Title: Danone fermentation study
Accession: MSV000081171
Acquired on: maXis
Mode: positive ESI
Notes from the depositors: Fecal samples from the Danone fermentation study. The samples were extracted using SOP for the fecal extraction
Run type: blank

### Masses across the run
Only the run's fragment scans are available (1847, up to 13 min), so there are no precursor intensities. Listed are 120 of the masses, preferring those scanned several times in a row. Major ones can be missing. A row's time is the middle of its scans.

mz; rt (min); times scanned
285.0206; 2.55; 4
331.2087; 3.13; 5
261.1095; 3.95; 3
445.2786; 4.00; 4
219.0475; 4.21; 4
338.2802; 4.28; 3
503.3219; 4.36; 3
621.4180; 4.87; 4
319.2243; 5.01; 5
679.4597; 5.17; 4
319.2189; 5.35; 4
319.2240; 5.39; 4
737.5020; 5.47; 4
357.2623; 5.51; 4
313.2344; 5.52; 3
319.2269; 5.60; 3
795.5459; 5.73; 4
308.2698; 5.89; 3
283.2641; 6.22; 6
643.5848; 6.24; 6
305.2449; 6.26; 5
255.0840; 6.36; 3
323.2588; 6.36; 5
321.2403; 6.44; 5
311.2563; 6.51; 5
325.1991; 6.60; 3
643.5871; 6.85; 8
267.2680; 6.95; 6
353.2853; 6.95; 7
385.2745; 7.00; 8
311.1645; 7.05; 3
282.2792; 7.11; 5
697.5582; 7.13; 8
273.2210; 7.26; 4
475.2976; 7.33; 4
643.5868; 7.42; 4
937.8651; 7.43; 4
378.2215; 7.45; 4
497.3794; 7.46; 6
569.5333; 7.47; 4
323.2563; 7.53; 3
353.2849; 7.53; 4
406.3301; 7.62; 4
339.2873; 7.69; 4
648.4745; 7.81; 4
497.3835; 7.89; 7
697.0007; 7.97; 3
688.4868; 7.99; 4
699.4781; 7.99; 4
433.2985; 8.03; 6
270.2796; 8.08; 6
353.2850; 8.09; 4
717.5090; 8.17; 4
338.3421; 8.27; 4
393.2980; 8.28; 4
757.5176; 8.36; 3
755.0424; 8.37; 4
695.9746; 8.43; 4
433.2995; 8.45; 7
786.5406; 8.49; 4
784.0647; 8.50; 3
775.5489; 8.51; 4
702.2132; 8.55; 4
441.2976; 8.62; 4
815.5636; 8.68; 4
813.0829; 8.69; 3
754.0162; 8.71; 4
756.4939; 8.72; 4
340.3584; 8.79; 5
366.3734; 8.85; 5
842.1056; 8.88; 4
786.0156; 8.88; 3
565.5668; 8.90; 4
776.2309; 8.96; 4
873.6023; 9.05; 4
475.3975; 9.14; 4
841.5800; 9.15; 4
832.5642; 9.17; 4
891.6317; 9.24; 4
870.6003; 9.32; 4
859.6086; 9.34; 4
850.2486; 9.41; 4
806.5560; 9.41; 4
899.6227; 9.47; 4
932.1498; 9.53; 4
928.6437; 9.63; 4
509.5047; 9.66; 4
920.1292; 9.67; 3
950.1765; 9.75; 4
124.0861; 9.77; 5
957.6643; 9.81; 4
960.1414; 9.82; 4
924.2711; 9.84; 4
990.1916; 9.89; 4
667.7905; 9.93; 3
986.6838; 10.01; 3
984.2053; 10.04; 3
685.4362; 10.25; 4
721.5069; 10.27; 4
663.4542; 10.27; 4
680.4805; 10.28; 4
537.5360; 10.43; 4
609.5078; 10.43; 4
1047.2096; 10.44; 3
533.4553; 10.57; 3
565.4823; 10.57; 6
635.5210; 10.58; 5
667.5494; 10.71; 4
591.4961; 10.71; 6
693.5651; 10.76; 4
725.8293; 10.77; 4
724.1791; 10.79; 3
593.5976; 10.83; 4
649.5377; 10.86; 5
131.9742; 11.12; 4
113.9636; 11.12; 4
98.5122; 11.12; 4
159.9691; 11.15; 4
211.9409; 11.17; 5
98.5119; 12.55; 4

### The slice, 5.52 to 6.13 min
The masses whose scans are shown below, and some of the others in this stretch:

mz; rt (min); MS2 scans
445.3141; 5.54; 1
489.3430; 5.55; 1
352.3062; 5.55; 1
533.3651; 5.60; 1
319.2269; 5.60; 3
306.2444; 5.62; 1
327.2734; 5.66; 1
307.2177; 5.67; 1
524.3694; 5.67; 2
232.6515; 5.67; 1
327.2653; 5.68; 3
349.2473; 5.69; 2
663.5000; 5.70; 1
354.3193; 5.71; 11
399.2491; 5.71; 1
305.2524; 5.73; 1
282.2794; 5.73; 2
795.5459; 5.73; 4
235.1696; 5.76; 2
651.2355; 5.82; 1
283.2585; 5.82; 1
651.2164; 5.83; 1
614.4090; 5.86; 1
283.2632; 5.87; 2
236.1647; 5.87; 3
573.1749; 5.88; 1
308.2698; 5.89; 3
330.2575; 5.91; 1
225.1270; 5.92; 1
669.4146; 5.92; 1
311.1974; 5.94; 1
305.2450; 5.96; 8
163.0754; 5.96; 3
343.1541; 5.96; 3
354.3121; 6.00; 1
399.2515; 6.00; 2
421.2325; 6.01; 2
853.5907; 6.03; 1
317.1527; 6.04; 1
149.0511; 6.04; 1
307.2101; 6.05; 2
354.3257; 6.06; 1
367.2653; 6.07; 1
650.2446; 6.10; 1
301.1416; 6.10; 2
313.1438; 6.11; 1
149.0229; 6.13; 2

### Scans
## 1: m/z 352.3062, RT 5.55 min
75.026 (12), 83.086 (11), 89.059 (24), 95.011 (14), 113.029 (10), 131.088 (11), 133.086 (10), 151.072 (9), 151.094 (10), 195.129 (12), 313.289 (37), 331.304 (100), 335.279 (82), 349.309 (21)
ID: Ion formula probably C18H42NO5+. This spectrum alone may not be enough to confirm it. Some main peaks are unassigned, so the spectrum may be mixed.

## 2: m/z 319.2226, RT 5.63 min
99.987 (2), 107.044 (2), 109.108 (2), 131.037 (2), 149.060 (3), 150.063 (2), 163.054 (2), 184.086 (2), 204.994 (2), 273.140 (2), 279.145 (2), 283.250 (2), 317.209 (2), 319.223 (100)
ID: Ion formula probably C18H32NaO3+. This scan alone may not settle the call.

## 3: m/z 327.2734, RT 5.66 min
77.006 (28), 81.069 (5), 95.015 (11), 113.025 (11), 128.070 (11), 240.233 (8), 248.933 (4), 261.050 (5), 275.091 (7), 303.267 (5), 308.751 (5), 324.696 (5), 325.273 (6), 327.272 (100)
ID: Fragments with one fitting formula: 81.069 C6H9+. No confident formula. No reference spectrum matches.

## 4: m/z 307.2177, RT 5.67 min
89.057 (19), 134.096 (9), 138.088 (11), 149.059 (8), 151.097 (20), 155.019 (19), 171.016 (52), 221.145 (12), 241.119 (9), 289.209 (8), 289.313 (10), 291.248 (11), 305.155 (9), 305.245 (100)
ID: Fragments with one fitting formula: 134.096 C9H12N+. No confident formula. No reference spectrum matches.

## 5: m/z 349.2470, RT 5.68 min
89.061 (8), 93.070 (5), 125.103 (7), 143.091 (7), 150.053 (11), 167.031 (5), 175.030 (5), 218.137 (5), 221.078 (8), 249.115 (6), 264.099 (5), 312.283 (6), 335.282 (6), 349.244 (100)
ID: Ion formula probably C18H34N2NaO3+. This ion alone may not settle the call.

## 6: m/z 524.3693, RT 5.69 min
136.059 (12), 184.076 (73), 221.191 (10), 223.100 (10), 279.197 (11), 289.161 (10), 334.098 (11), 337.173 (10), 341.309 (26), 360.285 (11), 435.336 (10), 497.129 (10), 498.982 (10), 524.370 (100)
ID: Ion formula probably C26H55NO7P+.

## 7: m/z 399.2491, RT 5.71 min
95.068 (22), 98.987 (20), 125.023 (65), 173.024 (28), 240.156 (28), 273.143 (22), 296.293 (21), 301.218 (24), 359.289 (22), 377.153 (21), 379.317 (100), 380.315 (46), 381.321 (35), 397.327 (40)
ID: Ion formula probably C23H36NaO4+. This ion alone may not settle the call. Some main peaks are unassigned, so the spectrum may be mixed.

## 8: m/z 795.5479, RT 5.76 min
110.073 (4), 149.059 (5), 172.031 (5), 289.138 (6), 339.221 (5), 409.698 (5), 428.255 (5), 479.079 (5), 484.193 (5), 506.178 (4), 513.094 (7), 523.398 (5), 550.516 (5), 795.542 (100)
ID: Ion formula probably C39H80NaO14+. This ion alone may not settle the call.

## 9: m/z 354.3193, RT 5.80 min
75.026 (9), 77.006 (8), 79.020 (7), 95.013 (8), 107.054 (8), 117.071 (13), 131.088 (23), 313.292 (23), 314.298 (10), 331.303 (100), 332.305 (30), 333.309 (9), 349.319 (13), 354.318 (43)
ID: Fragments with one fitting formula: 117.071 C9H9+, 95.013 C5H3O2+. No confident formula. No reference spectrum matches.

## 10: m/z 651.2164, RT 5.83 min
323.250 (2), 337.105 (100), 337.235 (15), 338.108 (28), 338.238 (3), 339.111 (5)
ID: Ion formula C36H36NaO10+; adduct and structure open.

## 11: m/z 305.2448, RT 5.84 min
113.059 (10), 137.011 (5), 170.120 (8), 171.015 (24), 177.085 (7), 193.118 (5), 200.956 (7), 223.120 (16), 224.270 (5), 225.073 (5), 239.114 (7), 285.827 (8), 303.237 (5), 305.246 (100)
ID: Ion formula probably C18H34NaO2+. This ion alone may not settle the call.

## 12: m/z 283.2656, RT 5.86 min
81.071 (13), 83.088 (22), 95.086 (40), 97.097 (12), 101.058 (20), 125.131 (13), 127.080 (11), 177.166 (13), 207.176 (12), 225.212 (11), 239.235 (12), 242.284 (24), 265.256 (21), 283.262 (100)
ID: No confident formula. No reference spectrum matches.

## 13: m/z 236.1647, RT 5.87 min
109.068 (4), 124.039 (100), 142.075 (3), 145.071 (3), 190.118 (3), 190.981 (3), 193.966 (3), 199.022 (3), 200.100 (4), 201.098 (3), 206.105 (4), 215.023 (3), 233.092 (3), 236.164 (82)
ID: Ion C14H22NO2+, likely [M+H]+ of C14H21NO2; structure open.
Peaks:
  124.039 C6H6NO2+ (loss of C8H16)
  236.164 C14H22NO2+ (precursor)

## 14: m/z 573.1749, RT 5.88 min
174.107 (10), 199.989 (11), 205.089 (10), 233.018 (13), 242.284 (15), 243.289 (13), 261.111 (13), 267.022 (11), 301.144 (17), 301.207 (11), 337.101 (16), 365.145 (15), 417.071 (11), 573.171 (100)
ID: Ion formula probably C30H30NaO10+. This scan alone may not settle the call.

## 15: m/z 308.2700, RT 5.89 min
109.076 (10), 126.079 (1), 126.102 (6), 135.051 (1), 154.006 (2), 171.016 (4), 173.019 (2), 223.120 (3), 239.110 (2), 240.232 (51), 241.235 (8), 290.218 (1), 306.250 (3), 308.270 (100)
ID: Ion C18H34N3O+, likely [M+H]+ of C18H33N3O; structure open. This scan alone may not settle the call.
Candidates for C18H33N3O [M+H]+, with the chance of each:
  0.31 N-(3-imidazol-1-ylpropyl)dodecanamide, CCCCCCCCCCCC(=O)NCCCn1ccnc1
  0.69 something else
Peaks:
  109.076 C6H9N2+ (loss of C12H25NO)
  126.102 C6H12N3+ (loss of C12H22O)
  240.232 C15H30NO+ (loss of C3H4N2)
  308.270 C18H34N3O+ (precursor)

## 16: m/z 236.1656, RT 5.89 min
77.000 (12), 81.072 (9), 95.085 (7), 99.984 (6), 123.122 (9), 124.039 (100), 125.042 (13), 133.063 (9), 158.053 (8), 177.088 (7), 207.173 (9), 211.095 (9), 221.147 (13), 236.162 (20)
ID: Ion C14H22NO2+, likely [M+H]+ of C14H21NO2; structure open. This scan alone may not settle the call.
Peaks:
  95.085 C7H11+ (loss of C7H11NO2)
  124.039 C6H6NO2+ (loss of C8H16)
  236.162 C14H22NO2+ (precursor)

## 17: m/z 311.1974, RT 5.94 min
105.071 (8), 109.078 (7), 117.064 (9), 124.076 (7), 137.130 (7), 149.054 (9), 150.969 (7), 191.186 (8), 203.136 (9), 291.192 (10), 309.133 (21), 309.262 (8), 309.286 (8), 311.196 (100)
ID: Losses from the precursor: HF to 291.192. Fragments with one fitting formula: 124.076 C7H10NO+. No confident formula. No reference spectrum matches.

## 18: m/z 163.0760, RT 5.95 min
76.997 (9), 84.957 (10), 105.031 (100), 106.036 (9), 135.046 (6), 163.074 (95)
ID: Ion formula C10H11O2+; adduct and structure open. This scan alone may not settle the call.

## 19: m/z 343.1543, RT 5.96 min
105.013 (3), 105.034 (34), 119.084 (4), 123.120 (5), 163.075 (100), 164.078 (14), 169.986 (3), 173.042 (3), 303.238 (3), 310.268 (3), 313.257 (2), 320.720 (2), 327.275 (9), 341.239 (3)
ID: [M+H]+ of C20H22O5; best candidate, uncertain: Di(propylene glycol) dibenzoate, CC(COCC(C)OC(=O)c1ccccc1)OC(=O)c1ccccc1. Class: Benzene and substituted derivatives. This scan alone may not settle the call.
Candidates for C20H22O5 [M+H]+, with the chance of each:
  0.59 Di(propylene glycol) dibenzoate, CC(COCC(C)OC(=O)c1ccccc1)OC(=O)c1ccccc1
  0.07 2-(2-benzoyloxypropoxy)propyl benzoate, CC(COC(=O)c1ccccc1)OCC(C)OC(=O)c1ccccc1
  0.06 3-(3-benzoyloxypropoxy)propyl benzoate, O=C(OCCCOCCCOC(=O)c1ccccc1)c1ccccc1
  0.06 2-(1-benzoyloxypropan-2-yloxy)propyl benzoate, CC(COC(=O)c1ccccc1)OC(C)COC(=O)c1ccccc1
  0.22 something else
Peaks:
  105.034 C7H5O+
  163.075 C10H11O2+ (loss of C10H12O3)

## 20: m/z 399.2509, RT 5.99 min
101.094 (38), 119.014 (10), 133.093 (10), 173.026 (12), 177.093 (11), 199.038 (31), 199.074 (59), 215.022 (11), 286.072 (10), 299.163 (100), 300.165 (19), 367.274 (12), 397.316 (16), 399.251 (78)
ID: Ion formula probably C18H40O7P+.

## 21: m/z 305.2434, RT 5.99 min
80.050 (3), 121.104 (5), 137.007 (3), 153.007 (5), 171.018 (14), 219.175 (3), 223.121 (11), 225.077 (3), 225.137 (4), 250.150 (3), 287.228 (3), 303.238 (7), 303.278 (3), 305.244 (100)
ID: Fragments with one fitting formula: 80.050 C5H6N+. No confident formula. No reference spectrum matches.

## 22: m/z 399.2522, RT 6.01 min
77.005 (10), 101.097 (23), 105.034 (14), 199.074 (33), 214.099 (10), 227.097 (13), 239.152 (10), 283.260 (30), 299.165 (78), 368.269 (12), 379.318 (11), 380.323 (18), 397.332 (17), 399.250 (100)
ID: Ion formula C18H40O7P+; adduct and structure open. This scan alone may not settle the call.

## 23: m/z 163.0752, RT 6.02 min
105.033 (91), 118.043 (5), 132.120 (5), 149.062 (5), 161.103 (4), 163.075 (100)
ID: Ion C10H11O2+, likely [M+H]+ of C10H10O2; structure open.
Candidates for C10H10O2 [M+H]+, with the chance of each:
  0.35 Allyl benzoate, C=CCOC(=O)c1ccccc1
  0.09 Benzoylacetone, CC(=O)CC(=O)c1ccccc1
  0.04 1-(7-methoxycyclohepta-1,3,4,6-tetraen-1-yl)ethanone, COC1=CC=C=CC=C1C(C)=O
  0.52 something else
Peaks:
  105.033 C7H5O+ (loss of C3H6O)
  163.075 C10H11O2+ (precursor)

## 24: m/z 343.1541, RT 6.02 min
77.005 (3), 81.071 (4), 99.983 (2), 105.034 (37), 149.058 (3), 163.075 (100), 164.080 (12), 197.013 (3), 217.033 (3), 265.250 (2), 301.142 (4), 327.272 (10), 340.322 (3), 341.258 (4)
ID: [M+H]+ of C20H22O5; best candidate, uncertain: Di(propylene glycol) dibenzoate, CC(COCC(C)OC(=O)c1ccccc1)OC(=O)c1ccccc1. This scan alone may not settle the call.
Candidates for C20H22O5 [M+H]+, with the chance of each:
  0.61 Di(propylene glycol) dibenzoate, CC(COCC(C)OC(=O)c1ccccc1)OC(=O)c1ccccc1
  0.07 2-(2-benzoyloxypropoxy)propyl benzoate, CC(COC(=O)c1ccccc1)OCC(C)OC(=O)c1ccccc1
  0.06 3-(3-benzoyloxypropoxy)propyl benzoate, O=C(OCCCOCCCOC(=O)c1ccccc1)c1ccccc1
  0.06 2-(1-benzoyloxypropan-2-yloxy)propyl benzoate, CC(COC(=O)c1ccccc1)OC(C)COC(=O)c1ccccc1
  0.20 something else
Peaks:
  105.034 C7H5O+
  163.075 C10H11O2+ (loss of C10H12O3)

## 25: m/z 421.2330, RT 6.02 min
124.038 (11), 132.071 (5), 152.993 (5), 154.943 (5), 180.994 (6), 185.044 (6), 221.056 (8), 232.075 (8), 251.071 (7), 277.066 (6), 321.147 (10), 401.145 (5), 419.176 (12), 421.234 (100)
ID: Ion formula C18H39NaO7P+; adduct and structure open. This scan alone may not settle the call.

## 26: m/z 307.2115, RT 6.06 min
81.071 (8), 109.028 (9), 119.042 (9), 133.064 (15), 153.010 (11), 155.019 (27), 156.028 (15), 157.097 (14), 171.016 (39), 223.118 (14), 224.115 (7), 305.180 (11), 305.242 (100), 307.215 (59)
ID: No confident formula. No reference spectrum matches.

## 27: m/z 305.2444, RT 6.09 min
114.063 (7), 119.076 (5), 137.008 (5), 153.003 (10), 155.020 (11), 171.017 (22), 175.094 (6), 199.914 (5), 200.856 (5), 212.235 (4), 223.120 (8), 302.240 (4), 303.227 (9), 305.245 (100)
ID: Ion formula probably C18H34NaO2+. This ion alone may not settle the call.

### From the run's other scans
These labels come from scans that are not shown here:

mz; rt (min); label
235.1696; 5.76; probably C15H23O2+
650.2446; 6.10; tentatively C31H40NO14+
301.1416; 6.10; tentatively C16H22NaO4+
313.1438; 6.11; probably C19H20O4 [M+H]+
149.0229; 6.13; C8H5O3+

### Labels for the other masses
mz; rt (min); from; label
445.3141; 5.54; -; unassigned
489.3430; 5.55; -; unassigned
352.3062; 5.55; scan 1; tentatively C18H42NO5+ (the spectrum may be mixed)
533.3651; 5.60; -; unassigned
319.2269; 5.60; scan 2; tentatively C18H32NaO3+
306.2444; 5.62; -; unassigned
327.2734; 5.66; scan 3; unassigned
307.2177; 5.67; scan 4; unassigned
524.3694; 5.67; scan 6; tentatively C26H55NO7P+
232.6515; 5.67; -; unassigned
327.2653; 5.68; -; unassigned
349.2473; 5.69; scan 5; tentatively C18H34N2NaO3+
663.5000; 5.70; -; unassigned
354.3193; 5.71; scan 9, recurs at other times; unassigned (perhaps background, or a peak's tail)
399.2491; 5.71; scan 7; tentatively C23H36NaO4+ (the spectrum may be mixed)
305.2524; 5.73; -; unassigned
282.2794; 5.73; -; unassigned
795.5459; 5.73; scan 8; tentatively C39H80NaO14+
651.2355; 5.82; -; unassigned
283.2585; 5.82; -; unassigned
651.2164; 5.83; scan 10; C36H36NaO10+
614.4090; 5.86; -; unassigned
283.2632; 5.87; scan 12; unassigned
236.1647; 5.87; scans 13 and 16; probably C14H21NO2 [M+H]+
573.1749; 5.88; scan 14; tentatively C30H30NaO10+
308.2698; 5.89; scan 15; probably C18H33N3O [M+H]+
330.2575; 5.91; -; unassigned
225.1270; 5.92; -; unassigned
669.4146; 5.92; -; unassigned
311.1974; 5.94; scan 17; unassigned
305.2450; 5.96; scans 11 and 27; tentatively C18H34NaO2+
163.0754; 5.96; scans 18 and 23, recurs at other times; probably C10H10O2 [M+H]+ (perhaps background, or a peak's tail)
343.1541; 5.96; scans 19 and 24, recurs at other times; tentatively Di(propylene glycol) dibenzoate, C20H22O5 [M+H]+, usually a lab contaminant (perhaps background, or a peak's tail)
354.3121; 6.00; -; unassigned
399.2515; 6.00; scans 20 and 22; tentatively C18H40O7P+
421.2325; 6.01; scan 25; probably C18H39NaO7P+
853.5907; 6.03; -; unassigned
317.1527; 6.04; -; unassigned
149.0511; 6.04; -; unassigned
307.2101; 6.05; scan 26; unassigned
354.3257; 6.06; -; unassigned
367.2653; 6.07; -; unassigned